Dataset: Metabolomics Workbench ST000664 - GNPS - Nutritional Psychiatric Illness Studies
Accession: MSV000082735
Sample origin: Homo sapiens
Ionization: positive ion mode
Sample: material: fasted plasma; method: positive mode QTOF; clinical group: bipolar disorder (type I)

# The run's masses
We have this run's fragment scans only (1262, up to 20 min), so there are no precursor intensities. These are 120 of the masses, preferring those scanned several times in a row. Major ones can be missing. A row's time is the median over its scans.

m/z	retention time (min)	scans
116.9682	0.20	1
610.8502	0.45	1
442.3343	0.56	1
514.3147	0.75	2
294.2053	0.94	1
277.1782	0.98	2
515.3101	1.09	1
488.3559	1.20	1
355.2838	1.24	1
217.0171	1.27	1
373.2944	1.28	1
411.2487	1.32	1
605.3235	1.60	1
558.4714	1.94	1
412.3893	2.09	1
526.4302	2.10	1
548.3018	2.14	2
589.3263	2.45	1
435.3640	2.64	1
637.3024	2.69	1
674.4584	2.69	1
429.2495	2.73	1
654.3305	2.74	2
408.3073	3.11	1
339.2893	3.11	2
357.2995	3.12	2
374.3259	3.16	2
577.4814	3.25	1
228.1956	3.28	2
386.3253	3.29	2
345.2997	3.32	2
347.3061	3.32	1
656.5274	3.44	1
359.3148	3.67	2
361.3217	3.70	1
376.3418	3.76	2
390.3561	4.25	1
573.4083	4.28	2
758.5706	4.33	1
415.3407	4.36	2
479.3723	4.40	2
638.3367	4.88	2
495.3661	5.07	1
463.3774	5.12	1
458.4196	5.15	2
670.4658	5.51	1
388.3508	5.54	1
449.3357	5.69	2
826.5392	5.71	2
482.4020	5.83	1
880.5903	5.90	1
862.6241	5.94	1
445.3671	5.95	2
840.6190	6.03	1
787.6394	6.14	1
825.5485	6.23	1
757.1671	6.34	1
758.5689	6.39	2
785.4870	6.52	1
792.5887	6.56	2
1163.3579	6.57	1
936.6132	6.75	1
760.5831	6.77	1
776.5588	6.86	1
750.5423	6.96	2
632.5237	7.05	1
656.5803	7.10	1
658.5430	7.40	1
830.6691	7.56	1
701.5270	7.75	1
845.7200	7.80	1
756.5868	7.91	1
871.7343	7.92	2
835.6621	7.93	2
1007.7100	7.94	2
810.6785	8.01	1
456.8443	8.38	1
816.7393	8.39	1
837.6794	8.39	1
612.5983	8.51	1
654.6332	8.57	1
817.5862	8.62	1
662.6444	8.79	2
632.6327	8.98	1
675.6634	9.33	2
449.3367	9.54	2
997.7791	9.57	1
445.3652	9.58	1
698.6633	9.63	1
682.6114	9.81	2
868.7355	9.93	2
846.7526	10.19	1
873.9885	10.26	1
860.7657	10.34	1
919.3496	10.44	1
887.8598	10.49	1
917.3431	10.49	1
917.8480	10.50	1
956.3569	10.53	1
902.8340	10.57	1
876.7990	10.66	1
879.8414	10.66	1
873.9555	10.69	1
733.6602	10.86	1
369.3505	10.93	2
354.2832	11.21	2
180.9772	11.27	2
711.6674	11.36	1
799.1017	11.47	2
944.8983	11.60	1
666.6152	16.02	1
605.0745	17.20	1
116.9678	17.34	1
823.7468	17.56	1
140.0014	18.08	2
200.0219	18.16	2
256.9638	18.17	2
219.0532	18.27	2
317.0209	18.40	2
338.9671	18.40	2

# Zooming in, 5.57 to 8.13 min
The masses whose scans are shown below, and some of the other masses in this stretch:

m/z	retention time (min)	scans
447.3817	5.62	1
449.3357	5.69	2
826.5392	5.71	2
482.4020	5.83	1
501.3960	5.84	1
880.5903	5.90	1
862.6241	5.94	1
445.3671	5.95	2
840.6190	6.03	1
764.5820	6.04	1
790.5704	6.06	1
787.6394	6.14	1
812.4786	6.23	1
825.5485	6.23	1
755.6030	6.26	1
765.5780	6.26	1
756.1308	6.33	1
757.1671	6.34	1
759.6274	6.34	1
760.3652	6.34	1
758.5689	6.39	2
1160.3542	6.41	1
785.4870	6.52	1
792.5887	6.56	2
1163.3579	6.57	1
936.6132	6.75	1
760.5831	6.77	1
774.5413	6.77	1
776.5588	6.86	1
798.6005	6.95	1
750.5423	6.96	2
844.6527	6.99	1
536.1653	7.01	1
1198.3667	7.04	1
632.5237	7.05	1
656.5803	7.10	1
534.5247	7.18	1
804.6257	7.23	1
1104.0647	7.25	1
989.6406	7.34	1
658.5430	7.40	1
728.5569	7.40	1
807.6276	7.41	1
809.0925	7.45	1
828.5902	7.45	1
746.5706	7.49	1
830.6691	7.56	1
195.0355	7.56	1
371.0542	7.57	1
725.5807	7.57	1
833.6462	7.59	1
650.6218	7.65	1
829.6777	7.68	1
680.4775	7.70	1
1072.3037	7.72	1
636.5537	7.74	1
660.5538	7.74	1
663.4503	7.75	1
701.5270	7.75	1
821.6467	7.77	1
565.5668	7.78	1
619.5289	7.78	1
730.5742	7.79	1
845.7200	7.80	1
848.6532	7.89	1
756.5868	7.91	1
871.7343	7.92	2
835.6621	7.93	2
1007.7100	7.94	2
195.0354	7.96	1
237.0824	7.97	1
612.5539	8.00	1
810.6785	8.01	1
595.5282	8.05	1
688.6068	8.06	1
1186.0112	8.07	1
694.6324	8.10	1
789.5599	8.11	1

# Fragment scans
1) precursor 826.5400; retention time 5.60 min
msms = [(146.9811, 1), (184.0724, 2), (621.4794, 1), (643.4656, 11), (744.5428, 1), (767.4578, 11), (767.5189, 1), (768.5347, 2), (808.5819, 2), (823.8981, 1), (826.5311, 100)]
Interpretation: Ion formula C46H78NNaO8P+; adduct and structure open. Confidence 0.99. Class: Glycerophospholipids.

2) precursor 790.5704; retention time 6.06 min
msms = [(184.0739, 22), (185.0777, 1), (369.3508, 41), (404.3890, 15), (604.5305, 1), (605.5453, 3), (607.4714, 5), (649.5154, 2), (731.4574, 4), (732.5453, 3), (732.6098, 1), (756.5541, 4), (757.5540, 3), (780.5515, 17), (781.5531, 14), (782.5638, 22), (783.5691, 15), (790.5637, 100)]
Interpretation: Level 3: PC O-38:7 | C46H80NO7P | [M+H]+.

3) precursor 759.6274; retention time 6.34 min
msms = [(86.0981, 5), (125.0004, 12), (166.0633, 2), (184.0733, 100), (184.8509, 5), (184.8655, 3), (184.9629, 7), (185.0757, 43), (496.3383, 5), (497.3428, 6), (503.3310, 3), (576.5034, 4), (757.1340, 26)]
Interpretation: Likely the lipid SM 38:2;O2 (C43H85N2O6P, [M+H]+). The selected precursor is its M+2 isotope peak. Confidence 0.71.

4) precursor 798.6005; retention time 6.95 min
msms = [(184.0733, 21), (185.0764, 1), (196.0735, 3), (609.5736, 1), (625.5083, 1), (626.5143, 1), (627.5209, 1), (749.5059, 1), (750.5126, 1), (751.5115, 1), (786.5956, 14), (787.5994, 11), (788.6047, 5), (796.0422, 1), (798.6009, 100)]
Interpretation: Assigned product ions: 626.5143 C33H73NO7P+, 196.0735 C6H15NO4P+, 184.0733 C5H15NO4P+. Ion formula C45H85NO8P+; adduct and structure open.

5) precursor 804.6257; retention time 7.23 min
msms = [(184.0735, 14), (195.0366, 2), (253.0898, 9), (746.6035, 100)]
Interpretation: Best ion formula, uncertain: C48H87NO6P+. This ion alone may not settle the call. Confidence 0.62.

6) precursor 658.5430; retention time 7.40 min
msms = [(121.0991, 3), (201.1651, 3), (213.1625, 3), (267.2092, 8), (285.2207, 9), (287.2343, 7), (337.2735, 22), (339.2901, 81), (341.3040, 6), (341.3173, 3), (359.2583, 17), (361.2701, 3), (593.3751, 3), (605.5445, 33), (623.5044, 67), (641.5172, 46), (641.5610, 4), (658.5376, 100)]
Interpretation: Fragments: 641.5172 C41H69O5+, 623.5044 C41H67O4+, 339.2901 C21H39O3+. Ion C41H72NO5+, likely [M+NH4]+ of C41H68O5; structure open. Confidence 0.96. Class: Glycerolipids.

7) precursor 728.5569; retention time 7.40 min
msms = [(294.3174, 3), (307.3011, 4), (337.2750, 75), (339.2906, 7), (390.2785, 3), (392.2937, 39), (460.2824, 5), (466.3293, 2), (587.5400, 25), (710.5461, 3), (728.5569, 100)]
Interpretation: Mass differences fit C2H8NO4P to 587.5400. Tentatively the lipid PE O-36:3 (C41H78NO7P, [M+H]+). Confidence 0.52.

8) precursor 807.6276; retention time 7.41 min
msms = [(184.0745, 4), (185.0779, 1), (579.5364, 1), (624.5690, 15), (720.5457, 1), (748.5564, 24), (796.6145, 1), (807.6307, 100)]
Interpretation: Mass differences fit C3H9N to 748.5564. Ion formula C45H89N2NaO6P+; adduct and structure open.

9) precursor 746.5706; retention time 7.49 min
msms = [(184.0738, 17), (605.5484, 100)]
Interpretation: Fragment formulas: 605.5484 C39H73O4+, 184.0738 C5H15NO4P+. Best ion formula, uncertain: C41H81NO8P+. Confidence 0.82. Class: Glycerophospholipids.

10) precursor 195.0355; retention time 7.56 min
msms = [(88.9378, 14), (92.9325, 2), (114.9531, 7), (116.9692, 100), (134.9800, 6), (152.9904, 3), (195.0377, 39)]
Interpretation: Reads as inorganic or metal-containing ion. Confidence 0.80.

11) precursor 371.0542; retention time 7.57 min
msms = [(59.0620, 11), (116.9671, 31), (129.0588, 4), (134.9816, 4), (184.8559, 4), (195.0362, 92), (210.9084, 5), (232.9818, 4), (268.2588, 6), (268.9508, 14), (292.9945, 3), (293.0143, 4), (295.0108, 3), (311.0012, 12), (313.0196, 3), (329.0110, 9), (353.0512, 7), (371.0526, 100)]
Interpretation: Reads as metal adduct ion. Confidence 0.78.

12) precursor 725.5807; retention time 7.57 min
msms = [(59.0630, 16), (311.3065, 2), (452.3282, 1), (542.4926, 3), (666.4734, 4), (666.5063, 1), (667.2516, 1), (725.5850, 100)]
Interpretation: Best ion formula, uncertain: C45H77N2O5+. This ion alone may not settle the call.

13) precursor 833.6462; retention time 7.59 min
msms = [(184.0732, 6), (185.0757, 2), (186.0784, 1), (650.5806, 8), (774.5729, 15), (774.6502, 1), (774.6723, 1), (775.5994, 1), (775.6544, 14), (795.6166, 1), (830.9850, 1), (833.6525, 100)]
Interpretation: Mass differences fit C3H9N to 774.5729. Ion formula C47H91N2NaO6P+; adduct and structure open.

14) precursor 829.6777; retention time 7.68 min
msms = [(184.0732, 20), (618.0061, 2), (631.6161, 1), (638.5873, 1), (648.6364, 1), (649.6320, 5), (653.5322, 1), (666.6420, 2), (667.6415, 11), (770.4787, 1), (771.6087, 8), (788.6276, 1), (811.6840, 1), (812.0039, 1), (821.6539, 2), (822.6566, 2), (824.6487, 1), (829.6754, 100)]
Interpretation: Tentatively the lipid SM 42:2;O3 (C47H93N2O7P, [M+H]+). Confidence 0.61.

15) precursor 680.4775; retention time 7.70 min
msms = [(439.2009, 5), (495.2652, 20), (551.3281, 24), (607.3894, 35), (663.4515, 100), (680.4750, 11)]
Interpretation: Mass differences fit NH3 to 663.4515. Likely Tris(2,4-di-tert-butylphenyl)phosphate, CC(C)(C)c1ccc(OP(=O)(Oc2ccc(C(C)(C)C)cc2C(C)(C)C)Oc2ccc(C(C)(C)C)cc2C(C)(C)C)c(C(C)(C)C)c1 (C42H63O4P, [M+NH4]+). Confidence 0.73. Class: Organic phosphoric acids and derivatives.
Ranked candidates for C42H63O4P [M+NH4]+:
  Tris(2,4-di-tert-butylphenyl)phosphate, CC(C)(C)c1ccc(OP(=O)(Oc2ccc(C(C)(C)C)cc2C(C)(C)C)Oc2ccc(C(C)(C)C)cc2C(C)(C)C)c(C(C)(C)C)c1 (73%)
  tris(3,5-ditert-butylphenyl) phosphate, CC(C)(C)c1cc(OP(=O)(Oc2cc(C(C)(C)C)cc(C(C)(C)C)c2)Oc2cc(C(C)(C)C)cc(C(C)(C)C)c2)cc(C(C)(C)C)c1 (4%)
  none of these (23%)

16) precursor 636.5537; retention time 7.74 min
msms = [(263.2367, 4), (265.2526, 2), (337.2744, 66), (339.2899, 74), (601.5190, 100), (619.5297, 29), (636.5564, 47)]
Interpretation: Assigned product ions: 601.5190 C39H69O4+, 339.2899 C21H39O3+. DG 18:1_18:2, C39H70O5, [M+NH4]+; diacylglycerol by its class-specific fragments. Double-bond positions are not determined.

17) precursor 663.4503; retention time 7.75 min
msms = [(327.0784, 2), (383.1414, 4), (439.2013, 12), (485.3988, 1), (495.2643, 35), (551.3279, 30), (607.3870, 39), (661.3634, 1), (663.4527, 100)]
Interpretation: Comes out with scan 15, and together they fit one molecule, C42H63O4P, as [M+NH4]+ there and [M+H]+ here. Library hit: Tris(2,4-di-tert-butylphenyl)phosphate; C42H63O4P; [M+H]+; CC(C)(C)c1ccc(OP(=O)(Oc2ccc(C(C)(C)C)cc2C(C)(C)C)Oc2ccc(C(C)(C)C)cc2C(C)(C)C)c(C(C)(C)C)c1. (Organic acids and derivatives / Organic phosphoric acids and derivatives)

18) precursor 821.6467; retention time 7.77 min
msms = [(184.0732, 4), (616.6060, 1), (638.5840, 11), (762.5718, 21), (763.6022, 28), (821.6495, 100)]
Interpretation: Likely the lipid SM 41:2;O2 (C46H91N2O6P, [M+Na]+). Confidence 0.90.

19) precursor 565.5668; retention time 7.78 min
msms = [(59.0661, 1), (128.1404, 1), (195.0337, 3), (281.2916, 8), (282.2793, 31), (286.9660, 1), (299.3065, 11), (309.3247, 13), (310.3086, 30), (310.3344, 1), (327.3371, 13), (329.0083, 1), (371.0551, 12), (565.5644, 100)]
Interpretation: Best ion formula, uncertain: C36H73N2O2+. The call may need more than this one scan.

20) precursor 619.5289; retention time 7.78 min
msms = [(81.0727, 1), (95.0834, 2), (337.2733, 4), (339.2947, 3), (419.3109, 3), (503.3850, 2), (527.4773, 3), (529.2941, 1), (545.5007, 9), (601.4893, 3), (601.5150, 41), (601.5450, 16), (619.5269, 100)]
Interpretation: Elutes with scan 16, and together they fit one molecule, C39H70O5, as [M+NH4]+ there and [M+H]+ here. That would make the ion C39H71O5+.

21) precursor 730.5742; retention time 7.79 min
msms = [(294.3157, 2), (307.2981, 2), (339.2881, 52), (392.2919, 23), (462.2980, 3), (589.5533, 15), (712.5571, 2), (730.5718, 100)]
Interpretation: Fragments: 392.2919 C20H43NO4P+, 339.2881 C21H39O3+. Tentatively the lipid PE O-36:2 (C41H80NO7P, [M+H]+). Confidence 0.55.

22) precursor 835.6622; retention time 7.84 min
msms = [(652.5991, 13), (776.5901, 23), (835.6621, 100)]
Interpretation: Mass differences fit C3H9N to 776.5901. [M+Na]+ of SM 42:2;O2, C47H93N2O6P. Confidence 0.95.

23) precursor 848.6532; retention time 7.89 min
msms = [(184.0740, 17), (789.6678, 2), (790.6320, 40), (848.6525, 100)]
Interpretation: Best ion formula, uncertain: C50H91NO7P+. This scan alone may not settle the call.

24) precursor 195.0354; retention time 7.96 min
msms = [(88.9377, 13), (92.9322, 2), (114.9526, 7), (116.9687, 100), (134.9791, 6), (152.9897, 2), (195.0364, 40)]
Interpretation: Reads as inorganic or metal-containing ion. Confidence 0.80.

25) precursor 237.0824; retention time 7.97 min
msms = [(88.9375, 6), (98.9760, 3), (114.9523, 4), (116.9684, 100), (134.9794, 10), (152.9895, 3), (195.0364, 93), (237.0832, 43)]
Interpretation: Reads as inorganic or metal-containing ion. Confidence 0.93.

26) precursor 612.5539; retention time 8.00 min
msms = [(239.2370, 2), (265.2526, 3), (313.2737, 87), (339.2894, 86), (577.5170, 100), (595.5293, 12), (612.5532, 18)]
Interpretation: Assigned ions: 577.5170 C37H69O4+, 313.2737 C19H37O3+. [M+NH4]+ of DG 16:0_18:1, C37H70O5 (rule-based lipid annotation).

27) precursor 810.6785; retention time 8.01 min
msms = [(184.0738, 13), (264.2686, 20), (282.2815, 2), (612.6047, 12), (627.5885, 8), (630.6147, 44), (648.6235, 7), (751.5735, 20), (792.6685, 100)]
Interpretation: Mass differences fit H2O to 792.6685, C6H12O6 to 630.6147. Tentatively the lipid HexCer 42:2;O2 (C48H91NO8, [M+H]+). Confidence 0.55.

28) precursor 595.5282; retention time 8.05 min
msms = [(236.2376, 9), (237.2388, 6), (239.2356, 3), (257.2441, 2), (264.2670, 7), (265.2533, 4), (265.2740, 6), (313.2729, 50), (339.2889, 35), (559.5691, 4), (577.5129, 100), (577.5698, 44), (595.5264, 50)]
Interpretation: Comes out with scan 26, and the two masses fit one molecule, C37H70O5, as [M+NH4]+ there and [M+H]+ here. So this ion is probably C37H71O5+.

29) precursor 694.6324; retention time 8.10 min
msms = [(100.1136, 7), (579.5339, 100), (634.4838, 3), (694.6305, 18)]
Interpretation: Best ion formula, uncertain: C43H84NO5+. Confidence 0.70.

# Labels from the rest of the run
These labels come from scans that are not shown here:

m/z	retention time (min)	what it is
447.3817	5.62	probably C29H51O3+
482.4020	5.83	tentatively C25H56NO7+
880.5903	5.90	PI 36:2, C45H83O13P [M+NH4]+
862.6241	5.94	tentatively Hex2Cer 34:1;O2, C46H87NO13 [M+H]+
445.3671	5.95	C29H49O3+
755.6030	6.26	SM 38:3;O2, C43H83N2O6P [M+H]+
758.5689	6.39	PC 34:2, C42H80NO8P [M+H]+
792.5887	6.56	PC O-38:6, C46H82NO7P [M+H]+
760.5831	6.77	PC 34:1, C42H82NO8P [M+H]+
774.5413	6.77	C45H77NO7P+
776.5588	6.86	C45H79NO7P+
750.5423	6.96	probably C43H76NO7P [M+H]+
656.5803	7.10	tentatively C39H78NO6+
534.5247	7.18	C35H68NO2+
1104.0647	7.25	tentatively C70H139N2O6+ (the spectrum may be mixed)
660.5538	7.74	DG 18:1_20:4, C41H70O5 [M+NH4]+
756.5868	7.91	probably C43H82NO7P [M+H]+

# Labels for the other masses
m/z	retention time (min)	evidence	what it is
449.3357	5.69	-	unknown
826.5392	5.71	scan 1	C46H78NNaO8P+
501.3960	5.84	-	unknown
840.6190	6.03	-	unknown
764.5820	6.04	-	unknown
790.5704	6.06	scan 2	PC O-38:7, C46H80NO7P [M+H]+
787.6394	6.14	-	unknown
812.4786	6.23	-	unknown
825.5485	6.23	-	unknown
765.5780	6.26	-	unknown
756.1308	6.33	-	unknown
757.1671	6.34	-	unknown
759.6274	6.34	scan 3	perhaps an isotope peak of C43H86N2O6P+
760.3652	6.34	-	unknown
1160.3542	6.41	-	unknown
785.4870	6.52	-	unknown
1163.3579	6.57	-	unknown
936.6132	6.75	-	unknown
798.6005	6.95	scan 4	probably C45H85NO8P+
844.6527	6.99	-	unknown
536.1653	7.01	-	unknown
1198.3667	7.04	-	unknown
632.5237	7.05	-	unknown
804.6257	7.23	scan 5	tentatively C48H87NO6P+
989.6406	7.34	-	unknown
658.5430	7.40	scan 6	probably C41H68O5 [M+NH4]+
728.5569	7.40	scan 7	tentatively PE O-36:3, C41H78NO7P [M+H]+
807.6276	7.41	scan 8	probably C45H89N2NaO6P+
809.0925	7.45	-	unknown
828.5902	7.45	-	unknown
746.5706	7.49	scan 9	tentatively C41H81NO8P+
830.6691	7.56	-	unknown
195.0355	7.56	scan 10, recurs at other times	probably an inorganic or metal-containing ion (perhaps background, or a peak's tail)
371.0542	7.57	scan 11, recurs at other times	probably a metal adduct ion (perhaps background, or a peak's tail)
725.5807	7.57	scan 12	tentatively C45H77N2O5+
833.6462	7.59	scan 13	probably C47H91N2NaO6P+
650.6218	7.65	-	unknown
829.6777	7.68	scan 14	tentatively SM 42:2;O3, C47H93N2O7P [M+H]+
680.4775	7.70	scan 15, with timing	probably [M+NH4]+ of the molecule that gives 663.4503 (putatively Tris(2,4-di-tert-butylphenyl)phosphate), usually a lab contaminant
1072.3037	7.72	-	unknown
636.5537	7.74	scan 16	DG 18:1_18:2, C39H70O5 [M+NH4]+
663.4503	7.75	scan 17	putatively Tris(2,4-di-tert-butylphenyl)phosphate, C42H63O4P [M+H]+, usually a lab contaminant
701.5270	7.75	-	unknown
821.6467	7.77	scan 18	likely SM 41:2;O2, C46H91N2O6P [M+Na]+
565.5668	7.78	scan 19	tentatively C36H73N2O2+
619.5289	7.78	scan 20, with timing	probably [M+H]+ of the molecule that gives 636.5537 (DG 18:1_18:2)
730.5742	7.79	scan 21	tentatively PE O-36:2, C41H80NO7P [M+H]+
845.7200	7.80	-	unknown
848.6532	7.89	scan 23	tentatively C50H91NO7P+
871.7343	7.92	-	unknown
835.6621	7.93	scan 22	SM 42:2;O2, C47H93N2O6P [M+Na]+
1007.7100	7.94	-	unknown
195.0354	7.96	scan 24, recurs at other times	probably an inorganic or metal-containing ion (perhaps background, or a peak's tail)
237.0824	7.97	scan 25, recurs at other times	probably an inorganic or metal-containing ion (perhaps background, or a peak's tail)
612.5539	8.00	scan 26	DG 16:0_18:1, C37H70O5 [M+NH4]+
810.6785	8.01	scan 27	tentatively HexCer 42:2;O2, C48H91NO8 [M+H]+
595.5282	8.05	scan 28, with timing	probably [M+H]+ of the molecule that gives 612.5539 (DG 16:0_18:1)
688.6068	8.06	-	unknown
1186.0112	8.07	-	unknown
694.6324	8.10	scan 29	tentatively C43H84NO5+
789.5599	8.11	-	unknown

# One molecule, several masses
- At 7.74 min, 2 masses probably come from one molecule, DG 18:1_18:2 (C39H70O5): 636.5537 [M+NH4]+ and 619.5289 [M+H]+.
- At 7.75 min, 2 masses probably come from one molecule, putatively Tris(2,4-di-tert-butylphenyl)phosphate (C42H63O4P), usually a lab contaminant: 663.4503 [M+H]+ and 680.4775 [M+NH4]+.
- At 8.00 min, 2 masses probably come from one molecule, DG 16:0_18:1 (C37H70O5): 612.5539 [M+NH4]+ and 595.5282 [M+H]+.